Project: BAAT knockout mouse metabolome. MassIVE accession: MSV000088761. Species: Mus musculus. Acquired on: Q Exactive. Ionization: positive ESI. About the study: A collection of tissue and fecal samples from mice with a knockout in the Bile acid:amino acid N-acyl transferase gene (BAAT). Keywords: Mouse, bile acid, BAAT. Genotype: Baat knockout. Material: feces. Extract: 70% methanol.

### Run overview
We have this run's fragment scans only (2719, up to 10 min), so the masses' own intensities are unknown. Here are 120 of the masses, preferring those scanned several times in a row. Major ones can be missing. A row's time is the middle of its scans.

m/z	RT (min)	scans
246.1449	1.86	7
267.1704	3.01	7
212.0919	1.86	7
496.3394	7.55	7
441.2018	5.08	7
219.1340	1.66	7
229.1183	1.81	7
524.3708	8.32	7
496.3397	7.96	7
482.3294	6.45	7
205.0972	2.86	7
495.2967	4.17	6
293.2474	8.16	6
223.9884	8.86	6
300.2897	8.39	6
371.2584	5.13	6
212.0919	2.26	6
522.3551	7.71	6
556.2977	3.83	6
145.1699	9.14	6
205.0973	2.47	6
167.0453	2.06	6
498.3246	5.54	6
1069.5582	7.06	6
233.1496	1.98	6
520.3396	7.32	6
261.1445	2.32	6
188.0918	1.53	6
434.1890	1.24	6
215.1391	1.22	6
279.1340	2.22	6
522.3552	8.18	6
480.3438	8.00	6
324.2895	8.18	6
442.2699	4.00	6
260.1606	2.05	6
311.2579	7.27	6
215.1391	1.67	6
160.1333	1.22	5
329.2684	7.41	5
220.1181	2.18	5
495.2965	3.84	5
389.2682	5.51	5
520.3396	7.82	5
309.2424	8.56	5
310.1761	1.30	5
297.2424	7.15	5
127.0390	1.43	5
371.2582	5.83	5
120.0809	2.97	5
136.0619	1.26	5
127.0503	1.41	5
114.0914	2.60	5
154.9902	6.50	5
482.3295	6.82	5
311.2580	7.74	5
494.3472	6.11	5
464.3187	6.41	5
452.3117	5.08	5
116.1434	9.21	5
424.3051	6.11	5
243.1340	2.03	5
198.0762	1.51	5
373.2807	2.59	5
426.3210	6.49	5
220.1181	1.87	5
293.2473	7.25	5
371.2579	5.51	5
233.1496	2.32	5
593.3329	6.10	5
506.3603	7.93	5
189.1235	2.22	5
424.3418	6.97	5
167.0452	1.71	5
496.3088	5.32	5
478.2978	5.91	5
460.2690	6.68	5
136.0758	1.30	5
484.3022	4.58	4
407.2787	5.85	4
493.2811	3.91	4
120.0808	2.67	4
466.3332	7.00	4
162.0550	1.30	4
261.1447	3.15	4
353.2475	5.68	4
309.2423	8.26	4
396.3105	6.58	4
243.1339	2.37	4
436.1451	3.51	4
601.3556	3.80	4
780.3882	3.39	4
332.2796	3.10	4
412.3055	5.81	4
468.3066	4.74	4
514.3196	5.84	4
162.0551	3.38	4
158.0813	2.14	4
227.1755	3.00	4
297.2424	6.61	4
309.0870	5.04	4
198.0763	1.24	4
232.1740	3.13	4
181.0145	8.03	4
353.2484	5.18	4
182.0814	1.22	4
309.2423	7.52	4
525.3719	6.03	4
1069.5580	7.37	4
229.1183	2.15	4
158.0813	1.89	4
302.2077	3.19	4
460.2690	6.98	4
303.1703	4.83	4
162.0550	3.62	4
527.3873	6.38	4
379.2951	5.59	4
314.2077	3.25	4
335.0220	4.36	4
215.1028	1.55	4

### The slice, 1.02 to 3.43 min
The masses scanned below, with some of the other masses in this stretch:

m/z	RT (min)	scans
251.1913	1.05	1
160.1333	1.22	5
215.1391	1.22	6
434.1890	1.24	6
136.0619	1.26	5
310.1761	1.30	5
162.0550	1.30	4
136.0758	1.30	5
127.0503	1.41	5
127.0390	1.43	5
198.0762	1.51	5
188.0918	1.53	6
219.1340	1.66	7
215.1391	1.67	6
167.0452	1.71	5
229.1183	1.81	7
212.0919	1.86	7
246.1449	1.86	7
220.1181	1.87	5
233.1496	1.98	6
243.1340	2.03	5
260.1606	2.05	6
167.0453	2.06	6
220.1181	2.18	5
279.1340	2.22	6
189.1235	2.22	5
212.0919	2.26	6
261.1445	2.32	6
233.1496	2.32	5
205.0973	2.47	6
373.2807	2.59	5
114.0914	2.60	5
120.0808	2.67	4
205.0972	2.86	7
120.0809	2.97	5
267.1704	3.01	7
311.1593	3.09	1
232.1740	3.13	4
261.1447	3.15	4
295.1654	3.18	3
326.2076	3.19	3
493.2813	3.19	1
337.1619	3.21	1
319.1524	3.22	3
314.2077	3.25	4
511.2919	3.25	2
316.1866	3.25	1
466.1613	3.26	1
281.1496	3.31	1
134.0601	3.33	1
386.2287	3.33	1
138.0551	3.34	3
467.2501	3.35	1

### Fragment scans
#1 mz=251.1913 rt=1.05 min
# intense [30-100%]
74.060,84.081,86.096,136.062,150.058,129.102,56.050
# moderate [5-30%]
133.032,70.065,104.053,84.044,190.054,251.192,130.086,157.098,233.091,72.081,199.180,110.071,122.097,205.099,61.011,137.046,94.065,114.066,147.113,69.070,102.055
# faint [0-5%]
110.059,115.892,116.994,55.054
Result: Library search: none. Formula: undetermined. Fragments with one fitting formula: 86.096 C5H12N+, 74.060 C3H8NO+, 72.081 C4H10N+. Possible markers: 86.096 (leucine or isoleucine immonium).

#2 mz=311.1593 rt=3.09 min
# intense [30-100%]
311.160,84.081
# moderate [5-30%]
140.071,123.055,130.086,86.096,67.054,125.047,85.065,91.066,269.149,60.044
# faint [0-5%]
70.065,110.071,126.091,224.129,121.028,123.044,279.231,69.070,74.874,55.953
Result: C15H23N2O5+; most likely C15H22N2O5 as [M+H]+. No structure assigned. Estimated probability 0.86.
Peak assignments: 311.160: C15H23N2O5+ (precursor); 269.149: C13H21N2O4+; 140.071: C7H10NO2+; 130.086: C6H12NO2+; 126.091: C7H12NO+; 125.047: C6H7NO2+•; 123.055: C6H7N2O+; 123.044: C7H7O2+; 121.028: C7H5O2+; 86.096: C5H12N+; 85.065: C5H9O+; 84.081: C5H10N+; 70.065: C4H8N+; 69.070: C5H9+; 67.054: C5H7+; 60.044: C2H6NO+

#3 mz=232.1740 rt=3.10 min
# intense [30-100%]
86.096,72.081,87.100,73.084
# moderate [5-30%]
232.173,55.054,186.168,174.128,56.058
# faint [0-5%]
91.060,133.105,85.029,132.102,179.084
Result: [M+H]+ of C11H22N2O3; a weak lead is ValylIsoleucine, CCC(C)C(NC(=O)C(N)C(C)C)C(=O)O or something close to it. The selected precursor is its M+1 isotope peak. Estimated probability 0.51.

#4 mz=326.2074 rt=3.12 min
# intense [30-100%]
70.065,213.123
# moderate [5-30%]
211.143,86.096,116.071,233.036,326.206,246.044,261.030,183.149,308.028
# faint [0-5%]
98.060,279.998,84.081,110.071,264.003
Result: [M+H]+ of C16H27N3O4; a weak lead is Ile-Pro-Pro, CCC(C)C(N)C(=O)N1CCCC1C(=O)N1CCCC1C(=O)O or something close to it. Estimated probability 0.55.
Peak assignments: 326.206: C16H28N3O4+ (precursor); 213.123: C10H17N2O3+; 211.143: C11H19N2O2+; 183.149: C10H19N2O+; 116.071: C5H10NO2+; 98.060: C5H8NO+; 86.096: C5H12N+; 70.065: C4H8N+

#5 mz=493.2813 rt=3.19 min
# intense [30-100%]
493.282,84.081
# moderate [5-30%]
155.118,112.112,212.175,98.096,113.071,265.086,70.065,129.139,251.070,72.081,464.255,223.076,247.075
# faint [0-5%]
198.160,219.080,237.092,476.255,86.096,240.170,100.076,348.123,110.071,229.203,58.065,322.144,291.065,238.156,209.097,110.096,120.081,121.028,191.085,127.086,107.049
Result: [M+H]+ of C28H36N4O4; a weak lead is O=C1CC2NCCCNCCCCN(CCCN1)C(=O)C1c3c(cccc32)OC1c1ccc(O)cc1 or something close to it. Estimated probability 0.52.
Peak assignments: 493.282: C28H37N4O4+ (precursor); 476.255: C28H34N3O4+; 464.255: C27H34N3O4+; 348.123: C21H18NO4+; 322.144: C20H20NO3+; 291.065: C18H11O4+; 265.086: C17H13O3+; 251.070: C16H11O3+; 247.075: C17H11O2+; 240.170: C12H22N3O2+; 237.092: C16H13O2+; 229.203: C11H25N4O+; 223.076: C15H11O2+; 219.080: C16H11O+; 212.175: C11H22N3O+; 198.160: C10H20N3O+; 191.085: C15H11+; 155.118: C8H15N2O+; 129.139: C7H17N2+; 127.086: C6H11N2O+; 121.028: C7H5O2+; 120.081: C8H10N+; 113.071: C5H9N2O+; 112.112: C7H14N+; 110.096: C7H12N+; 110.071: C5H8N3+; 107.049: C7H7O+; 100.076: C5H10NO+; 98.096: C6H12N+; 86.096: C5H12N+; 84.081: C5H10N+; 72.081: C4H10N+; 70.065: C4H8N+; 58.065: C3H8N+

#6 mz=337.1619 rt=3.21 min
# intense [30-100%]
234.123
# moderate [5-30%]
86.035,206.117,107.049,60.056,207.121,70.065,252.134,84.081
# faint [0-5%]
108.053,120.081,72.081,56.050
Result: Ion formula probably C14H21N6O4+. This ion alone may not settle the call. Estimated probability 0.70.
Peak assignments: 252.134: C12H18N3O3+; 234.123: C12H16N3O2+; 107.049: C7H7O+; 84.081: C5H10N+; 70.065: C4H8N+

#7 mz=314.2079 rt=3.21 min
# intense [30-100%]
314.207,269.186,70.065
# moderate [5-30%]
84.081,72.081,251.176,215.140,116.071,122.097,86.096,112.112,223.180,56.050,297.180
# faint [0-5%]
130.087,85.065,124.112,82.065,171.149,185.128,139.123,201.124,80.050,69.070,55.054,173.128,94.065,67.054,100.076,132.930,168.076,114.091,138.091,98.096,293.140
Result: Ion formula probably C15H28N3O4+. This scan alone may not settle the call. Estimated probability 0.86.
Peak assignments: 314.207: C15H28N3O4+ (precursor); 297.180: C15H25N2O4+; 269.186: C14H25N2O3+; 251.176: C14H23N2O2+; 223.180: C13H23N2O+; 215.140: C10H19N2O3+; 201.124: C9H17N2O3+; 185.128: C9H17N2O2+; 173.128: C8H17N2O2+; 171.149: C9H19N2O+; 139.123: C8H15N2+; 138.091: C8H12NO+; 130.087: C6H12NO2+; 124.112: C8H14N+; 122.097: C8H12N+; 116.071: C5H10NO2+; 114.091: C6H12NO+; 112.112: C7H14N+; 100.076: C5H10NO+; 98.096: C6H12N+; 94.065: C6H8N+; 86.096: C5H12N+; 85.065: C5H9O+; 84.081: C5H10N+; 82.065: C5H8N+; 80.050: C5H6N+; 72.081: C4H10N+; 70.065: C4H8N+; 69.070: C5H9+; 67.054: C5H7+; 56.050: C3H6N+; 55.054: C4H7+

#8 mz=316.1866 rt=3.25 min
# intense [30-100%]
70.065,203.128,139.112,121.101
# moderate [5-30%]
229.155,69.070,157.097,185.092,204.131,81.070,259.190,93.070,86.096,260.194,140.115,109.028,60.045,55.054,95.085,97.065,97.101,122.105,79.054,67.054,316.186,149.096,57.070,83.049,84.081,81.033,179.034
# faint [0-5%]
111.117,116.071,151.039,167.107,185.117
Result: [M+H]+ of C14H25N3O5; a weak lead is Ser-Pro-Ile, CCC(C)C(NC(=O)C1CCCN1C(=O)C(N)CO)C(=O)O or something close to it. Estimated probability 0.51.
Peak assignments: 316.186: C14H26N3O5+ (precursor); 229.155: C11H21N2O3+; 203.128: C10H19O4+; 185.092: C8H13N2O3+; 167.107: C10H15O2+; 157.097: C7H13N2O2+; 151.039: C8H7O3+; 149.096: C10H13O+; 139.112: C9H15O+; 121.101: C9H13+; 116.071: C5H10NO2+; 111.117: C8H15+; 109.028: C6H5O2+; 97.101: C7H13+; 97.065: C6H9O+; 95.085: C7H11+; 93.070: C7H9+; 86.096: C5H12N+; 84.081: C5H10N+; 83.049: C5H7O+; 81.070: C6H9+; 81.033: C5H5O+; 79.054: C6H7+; 70.065: C4H8N+; 69.070: C5H9+; 67.054: C5H7+; 60.045: C2H6NO+; 57.070: C4H9+; 55.054: C4H7+
Chance of each structure for C14H25N3O5 [M+H]+: Ser-Pro-Ile, CCC(C)C(NC(=O)C1CCCN1C(=O)C(N)CO)C(=O)O (0.12); Ser-Pro-Leu, CC(C)CC(NC(=O)C1CCCN1C(=O)C(N)CO)C(=O)O (0.05); something else (0.83)

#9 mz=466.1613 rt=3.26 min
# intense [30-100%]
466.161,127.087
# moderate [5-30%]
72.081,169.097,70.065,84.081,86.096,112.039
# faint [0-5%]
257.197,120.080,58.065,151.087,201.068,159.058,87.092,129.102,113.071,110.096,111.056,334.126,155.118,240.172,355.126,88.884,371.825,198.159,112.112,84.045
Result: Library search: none. Ranked ion formulas (unconfirmed): C19H29N3NaO7S+, score 0.08. Fragments with one fitting formula: 169.097 C8H13N2O2+, 155.118 C8H15N2O+, 151.087 C8H11N2O+, 129.102 C6H13N2O+, 127.087 C6H11N2O+, 120.080 C8H10N+, 113.071 C5H9N2O+, 112.112 C7H14N+, 112.039 C5H6NO2+, 110.096 C7H12N+, 87.092 C4H11N2+, 86.096 C5H12N+, 84.081 C5H10N+, 84.045 C4H6NO+, 72.081 C4H10N+, 70.065 C4H8N+, 58.065 C3H8N+. Possible markers: 86.096 (leucine or isoleucine immonium), 84.081 (lysine or pipecolate immonium), 70.065 (proline immonium).

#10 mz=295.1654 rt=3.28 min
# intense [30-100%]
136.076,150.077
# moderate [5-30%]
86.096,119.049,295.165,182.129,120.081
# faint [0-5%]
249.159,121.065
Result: C15H23N2O4+; most likely C15H22N2O4 as [M+H]+. No structure assigned. Estimated probability 0.98.
Peak assignments: 295.165: C15H23N2O4+ (precursor); 136.076: C8H10NO+; 120.081: C8H10N+; 119.049: C8H7O+; 86.096: C5H12N+
Chance of each structure for C15H22N2O4 [M+H]+: H-Tyr-Ile-OH, CCC(C)C(NC(=O)C(N)Cc1ccc(O)cc1)C(=O)O (0.23); H-Tyr-Leu-OH, CC(C)CC(NC(=O)C(N)Cc1ccc(O)cc1)C(=O)O (0.12); something else (0.65)

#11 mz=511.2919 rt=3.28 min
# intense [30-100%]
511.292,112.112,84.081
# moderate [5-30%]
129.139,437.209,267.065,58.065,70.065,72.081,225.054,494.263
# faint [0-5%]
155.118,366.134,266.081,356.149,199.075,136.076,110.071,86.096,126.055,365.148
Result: Ion formula probably C28H39N4O5+. This ion alone may not settle the call. Estimated probability 0.77.
Peak assignments: 511.292: C28H39N4O5+ (precursor); 494.263: C28H36N3O5+; 366.134: C21H20NO5+; 356.149: C20H22NO5+; 267.065: C16H11O4+; 266.081: C16H12NO3+; 225.054: C14H9O3+; 199.075: C13H11O2+; 155.118: C8H15N2O+; 136.076: C8H10NO+; 129.139: C7H17N2+; 112.112: C7H14N+; 84.081: C5H10N+; 72.081: C4H10N+; 70.065: C4H8N+; 58.065: C3H8N+

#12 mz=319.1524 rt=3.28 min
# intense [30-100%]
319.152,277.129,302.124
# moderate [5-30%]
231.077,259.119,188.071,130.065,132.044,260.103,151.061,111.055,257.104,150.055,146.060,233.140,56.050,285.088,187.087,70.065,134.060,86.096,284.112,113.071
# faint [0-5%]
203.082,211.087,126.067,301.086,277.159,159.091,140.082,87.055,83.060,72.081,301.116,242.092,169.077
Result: Ion formula probably C14H19N6O3+. This scan alone may not settle the call. Estimated probability 0.64.
Peak assignments: 319.152: C14H19N6O3+ (precursor); 302.124: C14H16N5O3+; 277.129: C13H17N4O3+; 260.103: C13H14N3O3+; 259.119: C13H15N4O2+; 257.104: C13H13N4O2+; 233.140: C12H17N4O+; 231.077: C12H11N2O3+; 203.082: C11H11N2O2+; 188.071: C11H10NO2+; 187.087: C11H11N2O+; 159.091: C10H11N2+; 151.061: C6H7N4O+; 150.055: C8H8NO2+; 146.060: C9H8NO+; 140.082: C6H10N3O+; 134.060: C8H8NO+; 132.044: C8H6NO+; 130.065: C9H8N+; 126.067: C5H8N3O+; 113.071: C5H9N2O+; 111.055: C5H7N2O+; 87.055: C3H7N2O+; 86.096: C5H12N+; 70.065: C4H8N+; 56.050: C3H6N+

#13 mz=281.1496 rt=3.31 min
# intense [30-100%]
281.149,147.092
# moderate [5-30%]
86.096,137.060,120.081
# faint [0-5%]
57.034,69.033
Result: Ion formula probably C14H21N2O4+. Estimated probability 0.77.
Peak assignments: 281.149: C14H21N2O4+ (precursor); 147.092: C9H11N2+; 137.060: C8H9O2+; 120.081: C8H10N+; 86.096: C5H12N+; 57.034: C3H5O+

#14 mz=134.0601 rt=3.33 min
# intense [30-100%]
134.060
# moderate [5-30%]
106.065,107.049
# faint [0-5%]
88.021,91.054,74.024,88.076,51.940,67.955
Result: C8H8NO+; most likely C8H7NO as [M+H]+. No structure assigned. Estimated probability 0.78.
Peak assignments: 134.060: C8H8NO+ (precursor); 107.049: C7H7O+; 106.065: C7H8N+; 91.054: C7H7+
Chance of each structure for C8H7NO [M+H]+: 3-(5-azabicyclo[2.1.1]hexa-1(5),2-dien-6-yl)prop-2-enal, O=CC=CC1C2=NC1C=C2 (0.06); 2,3-dihydroindol-7-one, O=C1C=CC=C2CCN=C12 (0.06); 4-(2-iminoethenyl)phenol, N=C=Cc1ccc(O)cc1 (0.06); 1-(furan-2-yl)-N-prop-2-ynylmethanimine, C#CCN=Cc1ccco1 (0.06); 4-Hydroxyphenylacetonitrile, N#CCc1ccc(O)cc1 (0.04); something else (0.72)

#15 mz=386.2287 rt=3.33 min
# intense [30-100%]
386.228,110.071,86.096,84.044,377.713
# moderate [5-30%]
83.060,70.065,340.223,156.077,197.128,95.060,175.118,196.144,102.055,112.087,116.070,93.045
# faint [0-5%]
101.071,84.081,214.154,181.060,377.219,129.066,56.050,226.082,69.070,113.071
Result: Ion formula probably C18H32N3O6+. Estimated probability 0.74.
Peak assignments: 386.228: C18H32N3O6+ (precursor); 340.223: C17H30N3O4+; 197.128: C10H17N2O2+; 196.144: C10H18N3O+; 156.077: C6H10N3O2+; 116.070: C5H10NO2+; 112.087: C5H10N3+; 110.071: C5H8N3+; 102.055: C4H8NO2+; 101.071: C4H9N2O+; 95.060: C5H7N2+; 93.045: C5H5N2+; 86.096: C5H12N+; 84.081: C5H10N+; 84.044: C4H6NO+; 83.060: C4H7N2+; 70.065: C4H8N+

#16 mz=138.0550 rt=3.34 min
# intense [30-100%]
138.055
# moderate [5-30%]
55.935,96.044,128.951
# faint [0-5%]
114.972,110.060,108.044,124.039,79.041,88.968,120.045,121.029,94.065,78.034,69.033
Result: Ion formula C7H8NO2+; adduct and structure open.

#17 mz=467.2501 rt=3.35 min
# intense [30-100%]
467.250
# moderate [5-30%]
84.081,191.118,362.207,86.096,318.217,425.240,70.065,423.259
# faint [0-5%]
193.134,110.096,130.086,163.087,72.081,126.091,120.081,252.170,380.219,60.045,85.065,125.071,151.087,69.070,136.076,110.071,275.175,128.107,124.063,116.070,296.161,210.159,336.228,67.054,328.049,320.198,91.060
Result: Ion formula probably C22H35N4O7+. Estimated probability 0.66.
Peak assignments: 467.250: C22H35N4O7+ (precursor); 425.240: C20H33N4O6+; 423.259: C21H35N4O5+; 380.219: C19H30N3O5+; 362.207: C19H28N3O4+; 336.228: C18H30N3O3+; 318.217: C18H28N3O2+; 296.161: C14H22N3O4+; 275.175: C16H23N2O2+; 252.170: C13H22N3O2+; 193.134: C11H17N2O+; 191.118: C11H15N2O+; 163.087: C9H11N2O+; 151.087: C8H11N2O+; 136.076: C8H10NO+; 130.086: C6H12NO2+; 128.107: C7H14NO+; 126.091: C7H12NO+; 125.071: C6H9N2O+; 120.081: C8H10N+; 116.070: C5H10NO2+; 110.096: C7H12N+; 110.071: C5H8N3+; 86.096: C5H12N+; 85.065: C5H9O+; 84.081: C5H10N+; 72.081: C4H10N+; 70.065: C4H8N+; 69.070: C5H9+; 67.054: C5H7+; 60.045: C2H6NO+
Chance of each structure for C22H34N4O7 [M+H]+: CC(=O)NC(CCCCN=c1ccn(CCCCC(NC(C)=O)C(=O)O)c(C)c1O)C(=O)O (0.11); something else (0.89)

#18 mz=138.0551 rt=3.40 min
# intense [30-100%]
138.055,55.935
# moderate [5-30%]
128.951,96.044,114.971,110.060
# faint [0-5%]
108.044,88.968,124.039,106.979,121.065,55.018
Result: Ion formula C7H8NO2+; adduct and structure open.

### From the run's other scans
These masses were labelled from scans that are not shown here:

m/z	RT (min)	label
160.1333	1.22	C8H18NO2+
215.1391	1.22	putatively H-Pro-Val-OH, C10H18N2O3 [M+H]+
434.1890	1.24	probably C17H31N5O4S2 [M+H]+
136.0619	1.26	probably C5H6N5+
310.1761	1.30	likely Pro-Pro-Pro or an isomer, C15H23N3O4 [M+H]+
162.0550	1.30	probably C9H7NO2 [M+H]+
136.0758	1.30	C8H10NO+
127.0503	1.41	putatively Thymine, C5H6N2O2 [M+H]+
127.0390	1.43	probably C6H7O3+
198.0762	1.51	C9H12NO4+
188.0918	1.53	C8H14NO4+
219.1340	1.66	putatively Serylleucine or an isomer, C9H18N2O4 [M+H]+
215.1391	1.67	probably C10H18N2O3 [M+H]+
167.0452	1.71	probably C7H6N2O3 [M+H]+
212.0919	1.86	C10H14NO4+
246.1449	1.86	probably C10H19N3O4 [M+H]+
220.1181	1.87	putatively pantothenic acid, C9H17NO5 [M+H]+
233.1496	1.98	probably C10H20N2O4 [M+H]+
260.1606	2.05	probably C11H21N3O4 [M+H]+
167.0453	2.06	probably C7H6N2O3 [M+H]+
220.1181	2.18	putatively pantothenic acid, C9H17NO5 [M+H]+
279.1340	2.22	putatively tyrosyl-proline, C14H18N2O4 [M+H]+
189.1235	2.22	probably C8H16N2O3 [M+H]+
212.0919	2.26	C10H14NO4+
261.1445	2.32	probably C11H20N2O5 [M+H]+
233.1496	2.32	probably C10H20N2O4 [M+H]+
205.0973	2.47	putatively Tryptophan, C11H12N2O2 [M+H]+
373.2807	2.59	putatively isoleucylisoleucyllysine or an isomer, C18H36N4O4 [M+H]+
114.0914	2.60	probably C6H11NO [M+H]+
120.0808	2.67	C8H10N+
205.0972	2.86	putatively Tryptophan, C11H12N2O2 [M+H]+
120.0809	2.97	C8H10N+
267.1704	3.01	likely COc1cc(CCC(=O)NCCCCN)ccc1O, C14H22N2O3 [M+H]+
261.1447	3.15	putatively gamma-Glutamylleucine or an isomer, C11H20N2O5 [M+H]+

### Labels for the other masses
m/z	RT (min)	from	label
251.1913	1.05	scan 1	unknown
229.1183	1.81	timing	probably [M+H-NH3]+ of the molecule that gives 246.1449 (C10H19N3O4)
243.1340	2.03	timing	probably [M+H-NH3]+ of the molecule that gives 260.1606 (C11H21N3O4)
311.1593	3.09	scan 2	probably C15H22N2O5 [M+H]+
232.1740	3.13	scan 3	perhaps an isotope peak of C11H23N2O3+
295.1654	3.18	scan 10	probably C15H22N2O4 [M+H]+
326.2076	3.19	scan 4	tentatively Ile-Pro-Pro or an isomer, C16H27N3O4 [M+H]+
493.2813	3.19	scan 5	tentatively O=C1CC2NCCCNCCCCN(CCCN1)C(=O)C1c3c(cccc32)OC1c1ccc(O)cc1 or an isomer, C28H36N4O4 [M+H]+
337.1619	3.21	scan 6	tentatively C14H21N6O4+
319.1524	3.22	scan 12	tentatively C14H19N6O3+
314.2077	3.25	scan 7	tentatively C15H28N3O4+
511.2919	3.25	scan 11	tentatively C28H39N4O5+
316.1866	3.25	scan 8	tentatively Ser-Pro-Ile or an isomer, C14H25N3O5 [M+H]+
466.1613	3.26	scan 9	unknown
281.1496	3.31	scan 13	tentatively C14H21N2O4+
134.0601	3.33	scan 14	probably C8H7NO [M+H]+
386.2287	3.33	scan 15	tentatively C18H32N3O6+
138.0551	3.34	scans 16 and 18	probably C7H8NO2+
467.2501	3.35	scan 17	tentatively C22H35N4O7+

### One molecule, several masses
- At 1.86 min, 2 masses probably come from one molecule, C10H19N3O4: 246.1449 [M+H]+ and 229.1183 [M+H-NH3]+.
- At 2.05 min, 2 masses probably come from one molecule, C11H21N3O4: 260.1606 [M+H]+ and 243.1340 [M+H-NH3]+.